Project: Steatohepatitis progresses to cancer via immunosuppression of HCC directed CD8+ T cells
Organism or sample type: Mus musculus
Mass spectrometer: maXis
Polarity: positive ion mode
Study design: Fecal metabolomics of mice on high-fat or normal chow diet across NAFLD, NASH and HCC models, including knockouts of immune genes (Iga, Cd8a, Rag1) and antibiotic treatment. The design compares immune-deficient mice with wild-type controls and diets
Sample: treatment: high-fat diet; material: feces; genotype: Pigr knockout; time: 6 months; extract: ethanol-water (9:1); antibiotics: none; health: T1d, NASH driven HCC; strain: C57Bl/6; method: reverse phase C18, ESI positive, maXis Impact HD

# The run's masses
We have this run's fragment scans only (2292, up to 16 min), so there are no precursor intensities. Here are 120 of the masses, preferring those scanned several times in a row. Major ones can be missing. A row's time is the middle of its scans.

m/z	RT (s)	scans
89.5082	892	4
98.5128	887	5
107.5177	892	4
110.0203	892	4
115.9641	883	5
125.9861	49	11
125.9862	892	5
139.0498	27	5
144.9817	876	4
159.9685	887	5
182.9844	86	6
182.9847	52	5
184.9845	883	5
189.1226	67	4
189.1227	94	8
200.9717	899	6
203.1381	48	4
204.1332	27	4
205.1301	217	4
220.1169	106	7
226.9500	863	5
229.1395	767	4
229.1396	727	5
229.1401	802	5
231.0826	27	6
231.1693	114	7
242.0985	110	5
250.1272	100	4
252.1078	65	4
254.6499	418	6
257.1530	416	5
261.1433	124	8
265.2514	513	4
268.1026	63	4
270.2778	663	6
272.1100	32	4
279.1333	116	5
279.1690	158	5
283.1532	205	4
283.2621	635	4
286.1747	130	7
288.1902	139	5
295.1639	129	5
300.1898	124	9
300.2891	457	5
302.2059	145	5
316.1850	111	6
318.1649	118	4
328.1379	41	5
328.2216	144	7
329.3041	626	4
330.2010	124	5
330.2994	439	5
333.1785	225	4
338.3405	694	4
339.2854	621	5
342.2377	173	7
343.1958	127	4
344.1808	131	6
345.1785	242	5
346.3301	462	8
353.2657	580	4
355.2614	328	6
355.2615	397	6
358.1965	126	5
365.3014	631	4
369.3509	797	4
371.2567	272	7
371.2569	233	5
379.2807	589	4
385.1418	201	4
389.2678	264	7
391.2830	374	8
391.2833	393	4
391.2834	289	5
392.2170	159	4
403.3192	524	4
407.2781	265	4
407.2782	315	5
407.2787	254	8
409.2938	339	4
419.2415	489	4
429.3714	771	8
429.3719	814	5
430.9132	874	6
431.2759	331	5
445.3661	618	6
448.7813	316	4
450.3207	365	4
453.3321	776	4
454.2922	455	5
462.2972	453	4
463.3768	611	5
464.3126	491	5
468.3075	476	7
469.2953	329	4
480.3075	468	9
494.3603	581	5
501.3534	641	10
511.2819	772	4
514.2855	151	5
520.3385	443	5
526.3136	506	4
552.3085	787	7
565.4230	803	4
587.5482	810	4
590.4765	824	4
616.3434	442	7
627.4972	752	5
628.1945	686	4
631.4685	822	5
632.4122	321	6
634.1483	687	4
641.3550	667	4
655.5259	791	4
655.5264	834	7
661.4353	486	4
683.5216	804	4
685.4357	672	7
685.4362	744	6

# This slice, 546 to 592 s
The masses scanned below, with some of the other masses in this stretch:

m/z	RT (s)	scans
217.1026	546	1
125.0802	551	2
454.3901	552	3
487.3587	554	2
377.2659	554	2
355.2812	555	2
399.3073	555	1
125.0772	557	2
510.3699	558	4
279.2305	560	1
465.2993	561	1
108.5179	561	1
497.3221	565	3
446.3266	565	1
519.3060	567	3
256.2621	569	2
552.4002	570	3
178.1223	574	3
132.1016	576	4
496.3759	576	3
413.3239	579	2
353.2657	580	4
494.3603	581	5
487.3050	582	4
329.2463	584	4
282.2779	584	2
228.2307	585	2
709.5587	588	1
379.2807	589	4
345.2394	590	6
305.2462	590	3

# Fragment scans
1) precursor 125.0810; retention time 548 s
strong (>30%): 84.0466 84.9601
Tentative composition C5H9N4+. This scan alone may not settle the call.

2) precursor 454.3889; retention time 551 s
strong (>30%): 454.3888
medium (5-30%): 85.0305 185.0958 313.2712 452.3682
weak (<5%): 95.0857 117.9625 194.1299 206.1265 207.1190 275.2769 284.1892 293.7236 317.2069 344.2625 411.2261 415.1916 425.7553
Tentative composition C27H52NO4+. This scan alone may not settle the call.

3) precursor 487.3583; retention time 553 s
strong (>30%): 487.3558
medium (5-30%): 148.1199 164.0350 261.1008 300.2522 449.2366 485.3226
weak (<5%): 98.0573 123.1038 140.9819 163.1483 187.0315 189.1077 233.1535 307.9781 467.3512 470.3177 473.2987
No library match. No formula scored well. Losses from the precursor: HF to 467.3512. By mass alone: 163.1483 C12H19+.

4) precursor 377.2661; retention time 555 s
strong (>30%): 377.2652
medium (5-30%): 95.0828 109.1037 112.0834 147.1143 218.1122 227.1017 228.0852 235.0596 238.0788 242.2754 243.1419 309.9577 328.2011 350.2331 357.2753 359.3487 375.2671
Tentative composition C21H38NaO4+. This scan alone may not settle the call.

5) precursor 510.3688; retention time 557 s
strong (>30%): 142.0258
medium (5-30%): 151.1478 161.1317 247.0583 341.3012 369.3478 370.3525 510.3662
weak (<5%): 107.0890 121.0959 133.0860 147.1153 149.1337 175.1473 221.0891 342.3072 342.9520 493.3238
[M+H]+ of C29H52NO4P; probably CC(C)CCCC(C)C1CCC2C3CC=C4CC(OP(=O)(O)OCCN)CCC4(C)C3CCC12C or a near isomer. Estimated probability 0.73. Likely class: Steroids and steroid derivatives.
Chance of each structure for C29H52NO4P [M+H]+: CC(C)CCCC(C)C1CCC2C3CC=C4CC(OP(=O)(O)OCCN)CCC4(C)C3CCC12C 0.34; other 0.66
Annotated peaks: 142.0258: C2H9NO4P+; 151.1478: C11H19+; 161.1317: C12H17+; 510.3662: precursor

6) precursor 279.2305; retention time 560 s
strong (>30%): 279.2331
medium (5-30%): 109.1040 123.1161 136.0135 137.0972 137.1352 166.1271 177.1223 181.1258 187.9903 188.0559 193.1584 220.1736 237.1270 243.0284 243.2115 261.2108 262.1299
Composition C18H31O2+; not identified further. This scan alone may not settle the call.

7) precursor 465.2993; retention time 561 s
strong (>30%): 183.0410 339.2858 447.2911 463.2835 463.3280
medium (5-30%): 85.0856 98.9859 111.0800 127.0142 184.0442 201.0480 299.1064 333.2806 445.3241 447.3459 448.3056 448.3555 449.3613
Tentative composition C23H46O7P+. This scan alone may not settle the call.

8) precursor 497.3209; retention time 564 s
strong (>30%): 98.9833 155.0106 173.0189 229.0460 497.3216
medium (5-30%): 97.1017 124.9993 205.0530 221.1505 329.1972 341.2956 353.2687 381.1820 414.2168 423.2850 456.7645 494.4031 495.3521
A weak lead: LPG O-18:1, C24H49O8P, [M+H]+.

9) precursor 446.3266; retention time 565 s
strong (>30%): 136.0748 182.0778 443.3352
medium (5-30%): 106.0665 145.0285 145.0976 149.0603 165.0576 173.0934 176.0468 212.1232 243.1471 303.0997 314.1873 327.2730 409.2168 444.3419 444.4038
Composition C27H44NO4+; not identified further. This scan alone may not settle the call. Much of the strong signal is not assigned to this ion.

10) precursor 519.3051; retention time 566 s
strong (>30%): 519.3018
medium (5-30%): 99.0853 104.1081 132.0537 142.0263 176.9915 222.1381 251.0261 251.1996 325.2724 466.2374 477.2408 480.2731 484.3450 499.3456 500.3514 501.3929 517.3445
Appears at about the same time as scan 8, and the two masses fit one molecule, C24H49O8P, as [M+H]+ there and [M+Na]+ here. That would make the ion C24H49NaO8P+.

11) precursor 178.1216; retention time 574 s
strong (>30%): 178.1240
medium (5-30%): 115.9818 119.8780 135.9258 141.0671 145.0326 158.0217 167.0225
Tentative composition C11H16NO+. This scan alone may not settle the call.

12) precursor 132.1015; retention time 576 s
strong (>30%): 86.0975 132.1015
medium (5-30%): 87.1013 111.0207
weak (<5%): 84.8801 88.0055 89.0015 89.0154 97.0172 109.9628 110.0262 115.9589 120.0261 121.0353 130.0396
Likely formula C6H13NO2 ([M+H]+, ion C6H14NO2+). This scan alone may not settle the call. Estimated probability 0.87.
Chance of each structure for C6H13NO2 [M+H]+: Leucine, CC(C)CC(N)C(=O)O 0.26; other 0.74
Annotated peaks: 86.0975: C5H12N+ loss of CH2O2; 132.1015: precursor

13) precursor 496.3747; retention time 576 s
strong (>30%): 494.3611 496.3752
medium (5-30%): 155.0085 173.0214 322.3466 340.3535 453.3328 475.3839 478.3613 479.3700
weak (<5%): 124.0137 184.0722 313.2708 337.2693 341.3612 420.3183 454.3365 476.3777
Composition C25H55NO6P+; not identified further. Estimated probability 1.00. Likely class: Glycerophospholipids.
Annotated peaks: 173.0214: C3H10O6P+; 184.0722: C5H15NO4P+; 313.2708: C19H37O3+; 322.3466: C22H44N+; 453.3328: C23H50O6P+ loss of C2H5N; 478.3613: C25H53NO5P+ loss of H2O; 496.3752: precursor

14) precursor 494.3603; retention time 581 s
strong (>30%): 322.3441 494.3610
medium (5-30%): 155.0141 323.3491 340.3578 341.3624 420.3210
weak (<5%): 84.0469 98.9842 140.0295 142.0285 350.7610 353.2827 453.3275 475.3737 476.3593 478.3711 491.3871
Tentative composition C25H53NO6P+. Estimated probability 0.82.
Annotated peaks: 98.9842: H4O4P+; 322.3441: C22H44N+; 340.3578: C22H46NO+; 353.2827: C18H42O4P+; 420.3210: C22H47NO4P+ loss of C3H6O2; 494.3610: precursor

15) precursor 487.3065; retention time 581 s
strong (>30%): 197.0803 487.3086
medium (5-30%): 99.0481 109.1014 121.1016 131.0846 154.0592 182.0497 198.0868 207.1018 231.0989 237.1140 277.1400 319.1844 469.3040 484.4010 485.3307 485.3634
Composition C29H43O6+; not identified further. This scan alone may not settle the call. Estimated probability 0.94.
Chance of each structure for C29H42O6 [M+H]+: Kendomycin, CC1=CC(C)CCC2OC(C3=C(O)C(=O)C(C)=C4OC(O)(C=C43)C(C)CC(C)C1)C(C)C(O)C2C 0.12; other 0.88
Annotated peaks: 109.1014: C8H13+; 121.1016: C9H13+; 131.0846: C10H11+; 197.0803: C10H13O4+; 207.1018: C12H15O3+; 237.1140: C13H17O4+; 487.3086: precursor

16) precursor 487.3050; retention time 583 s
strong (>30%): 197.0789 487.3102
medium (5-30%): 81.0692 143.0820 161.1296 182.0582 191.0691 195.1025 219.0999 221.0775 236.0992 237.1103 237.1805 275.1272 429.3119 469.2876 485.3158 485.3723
Tentative composition C29H43O6+. Estimated probability 0.60.
Annotated peaks: 81.0692: C6H9+; 191.0691: C11H11O3+; 195.1025: C11H15O3+; 197.0789: C10H13O4+; 219.0999: C13H15O3+; 237.1103: C13H17O4+; 275.1272: C16H19O4+; 487.3102: precursor

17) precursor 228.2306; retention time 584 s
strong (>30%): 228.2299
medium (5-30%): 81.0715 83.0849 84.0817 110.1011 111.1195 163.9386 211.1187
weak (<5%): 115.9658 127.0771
Tentative composition C14H30NO+.

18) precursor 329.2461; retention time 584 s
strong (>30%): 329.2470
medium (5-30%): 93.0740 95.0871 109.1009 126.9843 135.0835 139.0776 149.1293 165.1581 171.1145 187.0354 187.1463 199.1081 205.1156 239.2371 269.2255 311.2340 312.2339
Composition C22H33O2+; not identified further.

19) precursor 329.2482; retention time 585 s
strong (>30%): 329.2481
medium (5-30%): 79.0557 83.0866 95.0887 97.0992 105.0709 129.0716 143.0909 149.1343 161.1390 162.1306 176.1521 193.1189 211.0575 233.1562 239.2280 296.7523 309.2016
Composition C22H33O2+; not identified further. This scan alone may not settle the call. Much of the strong signal is not assigned to this ion.

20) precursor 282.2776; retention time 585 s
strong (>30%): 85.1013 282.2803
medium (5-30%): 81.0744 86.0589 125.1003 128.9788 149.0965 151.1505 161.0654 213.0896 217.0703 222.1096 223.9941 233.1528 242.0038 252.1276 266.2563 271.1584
Tentative composition C18H36NO+. Much of the strong signal is not assigned to this ion.

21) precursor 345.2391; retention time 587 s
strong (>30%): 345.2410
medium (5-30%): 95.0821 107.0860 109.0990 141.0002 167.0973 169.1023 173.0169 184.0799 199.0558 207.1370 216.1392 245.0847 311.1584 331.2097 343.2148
Tentative composition C22H33O3+. This scan alone may not settle the call.

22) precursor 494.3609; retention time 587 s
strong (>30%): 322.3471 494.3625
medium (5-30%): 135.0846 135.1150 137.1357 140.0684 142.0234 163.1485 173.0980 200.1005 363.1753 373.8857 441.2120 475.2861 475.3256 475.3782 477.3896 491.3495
Tentative composition C25H53NO6P+. This scan alone may not settle the call.

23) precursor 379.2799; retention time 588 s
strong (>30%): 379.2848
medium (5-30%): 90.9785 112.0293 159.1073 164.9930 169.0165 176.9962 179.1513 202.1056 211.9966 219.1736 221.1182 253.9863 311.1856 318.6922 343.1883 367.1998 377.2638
Tentative composition C21H40NaO4+. This scan alone may not settle the call.

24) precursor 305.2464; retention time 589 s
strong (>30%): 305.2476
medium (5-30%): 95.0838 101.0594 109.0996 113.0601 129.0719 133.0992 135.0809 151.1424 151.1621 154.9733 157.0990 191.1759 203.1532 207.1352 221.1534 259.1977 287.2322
Tentative composition C20H33O2+.

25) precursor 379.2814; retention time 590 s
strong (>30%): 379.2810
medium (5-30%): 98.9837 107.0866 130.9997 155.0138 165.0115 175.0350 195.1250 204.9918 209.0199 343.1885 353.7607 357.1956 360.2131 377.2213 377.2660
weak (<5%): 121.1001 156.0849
Tentative composition C21H40NaO4+. This scan alone may not settle the call.

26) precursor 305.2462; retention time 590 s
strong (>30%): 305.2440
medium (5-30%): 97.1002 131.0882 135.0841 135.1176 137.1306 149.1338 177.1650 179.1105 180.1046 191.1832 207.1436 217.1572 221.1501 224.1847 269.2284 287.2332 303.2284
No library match. No formula scored well. By mass alone: 149.1338 C11H17+, 135.1176 C10H15+, 97.1002 C7H13+.

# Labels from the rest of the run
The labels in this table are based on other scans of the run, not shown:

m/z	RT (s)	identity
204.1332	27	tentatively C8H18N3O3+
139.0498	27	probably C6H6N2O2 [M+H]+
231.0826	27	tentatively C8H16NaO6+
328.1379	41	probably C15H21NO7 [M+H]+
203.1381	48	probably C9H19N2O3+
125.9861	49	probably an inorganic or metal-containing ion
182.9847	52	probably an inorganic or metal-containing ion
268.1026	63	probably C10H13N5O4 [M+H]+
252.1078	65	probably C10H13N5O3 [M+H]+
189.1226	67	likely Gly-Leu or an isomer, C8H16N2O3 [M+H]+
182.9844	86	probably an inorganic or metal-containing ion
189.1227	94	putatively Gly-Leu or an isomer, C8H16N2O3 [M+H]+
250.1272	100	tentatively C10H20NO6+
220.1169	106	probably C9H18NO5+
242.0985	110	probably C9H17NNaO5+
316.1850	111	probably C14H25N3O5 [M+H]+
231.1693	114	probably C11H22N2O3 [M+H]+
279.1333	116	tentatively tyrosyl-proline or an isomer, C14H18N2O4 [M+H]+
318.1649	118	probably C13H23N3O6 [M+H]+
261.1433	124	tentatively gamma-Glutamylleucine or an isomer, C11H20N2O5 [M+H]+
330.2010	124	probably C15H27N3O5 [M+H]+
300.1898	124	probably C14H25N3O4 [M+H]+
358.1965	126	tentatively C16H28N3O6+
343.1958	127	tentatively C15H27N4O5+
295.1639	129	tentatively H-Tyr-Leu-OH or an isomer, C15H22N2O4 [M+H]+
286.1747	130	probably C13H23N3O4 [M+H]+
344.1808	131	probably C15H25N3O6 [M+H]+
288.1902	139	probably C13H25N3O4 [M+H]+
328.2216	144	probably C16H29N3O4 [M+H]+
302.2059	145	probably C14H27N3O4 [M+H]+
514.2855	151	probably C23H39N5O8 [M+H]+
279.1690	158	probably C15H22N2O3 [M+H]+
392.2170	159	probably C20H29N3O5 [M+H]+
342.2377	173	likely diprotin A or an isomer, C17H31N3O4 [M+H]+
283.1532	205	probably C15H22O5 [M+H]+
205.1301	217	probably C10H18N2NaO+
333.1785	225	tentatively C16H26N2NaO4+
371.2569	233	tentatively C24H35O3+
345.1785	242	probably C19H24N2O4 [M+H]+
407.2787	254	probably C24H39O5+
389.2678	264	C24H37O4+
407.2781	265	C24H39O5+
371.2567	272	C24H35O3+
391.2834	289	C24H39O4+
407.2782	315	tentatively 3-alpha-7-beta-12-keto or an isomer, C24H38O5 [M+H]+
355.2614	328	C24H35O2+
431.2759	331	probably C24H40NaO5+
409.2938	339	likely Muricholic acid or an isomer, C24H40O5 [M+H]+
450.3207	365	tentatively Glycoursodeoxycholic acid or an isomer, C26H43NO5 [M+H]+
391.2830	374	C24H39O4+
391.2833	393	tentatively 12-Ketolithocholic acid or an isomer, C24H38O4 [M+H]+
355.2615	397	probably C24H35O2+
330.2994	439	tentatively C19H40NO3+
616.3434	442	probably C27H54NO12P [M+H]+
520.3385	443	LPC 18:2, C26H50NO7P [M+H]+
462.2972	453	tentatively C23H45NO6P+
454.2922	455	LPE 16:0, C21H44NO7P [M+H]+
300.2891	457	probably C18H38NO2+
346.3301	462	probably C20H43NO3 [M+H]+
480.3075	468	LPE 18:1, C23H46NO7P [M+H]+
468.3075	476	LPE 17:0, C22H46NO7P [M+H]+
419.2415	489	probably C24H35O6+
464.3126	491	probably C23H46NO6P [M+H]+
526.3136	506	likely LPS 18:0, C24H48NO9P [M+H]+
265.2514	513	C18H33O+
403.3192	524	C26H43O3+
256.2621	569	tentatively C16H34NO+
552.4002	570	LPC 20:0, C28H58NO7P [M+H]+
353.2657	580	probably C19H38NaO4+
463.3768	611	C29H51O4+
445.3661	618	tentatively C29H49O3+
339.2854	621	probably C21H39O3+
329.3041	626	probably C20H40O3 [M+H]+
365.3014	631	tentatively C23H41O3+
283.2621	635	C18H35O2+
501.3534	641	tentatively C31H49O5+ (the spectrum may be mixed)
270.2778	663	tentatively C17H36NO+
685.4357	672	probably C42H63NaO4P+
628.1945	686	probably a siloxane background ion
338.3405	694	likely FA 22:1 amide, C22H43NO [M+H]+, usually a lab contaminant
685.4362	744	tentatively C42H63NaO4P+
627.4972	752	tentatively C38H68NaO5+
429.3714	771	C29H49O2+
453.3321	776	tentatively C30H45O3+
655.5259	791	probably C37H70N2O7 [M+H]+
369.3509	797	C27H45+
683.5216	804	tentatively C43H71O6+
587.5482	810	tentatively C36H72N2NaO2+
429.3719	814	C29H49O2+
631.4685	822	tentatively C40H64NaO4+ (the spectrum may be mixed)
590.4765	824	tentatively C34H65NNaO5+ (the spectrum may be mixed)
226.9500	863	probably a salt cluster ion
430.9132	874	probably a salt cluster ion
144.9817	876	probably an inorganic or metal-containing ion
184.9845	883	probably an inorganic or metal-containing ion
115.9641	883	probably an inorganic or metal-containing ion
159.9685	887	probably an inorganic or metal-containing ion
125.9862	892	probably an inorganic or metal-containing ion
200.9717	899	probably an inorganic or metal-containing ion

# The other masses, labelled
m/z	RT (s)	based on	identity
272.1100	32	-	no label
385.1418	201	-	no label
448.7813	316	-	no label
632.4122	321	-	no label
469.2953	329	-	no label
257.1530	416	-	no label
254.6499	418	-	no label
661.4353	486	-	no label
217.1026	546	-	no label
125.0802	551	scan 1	tentatively C5H9N4+
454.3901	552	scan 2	tentatively C27H52NO4+
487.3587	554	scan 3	no label
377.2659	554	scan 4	tentatively C21H38NaO4+
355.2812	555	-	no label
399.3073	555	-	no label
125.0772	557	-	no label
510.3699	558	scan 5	likely CC(C)CCCC(C)C1CCC2C3CC=C4CC(OP(=O)(O)OCCN)CCC4(C)C3CCC12C or an isomer, C29H52NO4P [M+H]+
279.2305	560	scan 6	probably C18H31O2+
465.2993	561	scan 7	tentatively C23H46O7P+
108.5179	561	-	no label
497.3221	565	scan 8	tentatively LPG O-18:1, C24H49O8P [M+H]+
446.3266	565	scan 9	probably C27H44NO4+ (the spectrum may be mixed)
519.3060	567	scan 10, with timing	probably [M+Na]+ of the molecule that gives 497.3221 (tentatively LPG O-18:1)
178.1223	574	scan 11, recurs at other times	tentatively C11H16NO+ (perhaps background, or a peak's tail)
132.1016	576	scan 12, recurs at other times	probably C6H13NO2 [M+H]+ (perhaps background, or a peak's tail)
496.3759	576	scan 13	C25H55NO6P+
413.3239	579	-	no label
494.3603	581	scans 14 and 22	tentatively C25H53NO6P+
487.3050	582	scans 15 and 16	probably C29H43O6+
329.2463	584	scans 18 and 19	probably C22H33O2+
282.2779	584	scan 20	tentatively C18H36NO+ (the spectrum may be mixed)
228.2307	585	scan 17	tentatively C14H30NO+
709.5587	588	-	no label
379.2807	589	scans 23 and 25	tentatively C21H40NaO4+
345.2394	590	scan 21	tentatively C22H33O3+
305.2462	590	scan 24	tentatively C20H33O2+
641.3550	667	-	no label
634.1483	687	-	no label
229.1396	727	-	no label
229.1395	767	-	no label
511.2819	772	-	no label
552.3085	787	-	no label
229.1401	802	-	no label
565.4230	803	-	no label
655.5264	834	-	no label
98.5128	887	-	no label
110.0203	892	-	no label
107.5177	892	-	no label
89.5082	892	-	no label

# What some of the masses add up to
- At 565 s, 2 masses probably come from one molecule, tentatively LPG O-18:1 (C24H49O8P): 497.3221 [M+H]+ and 519.3060 [M+Na]+.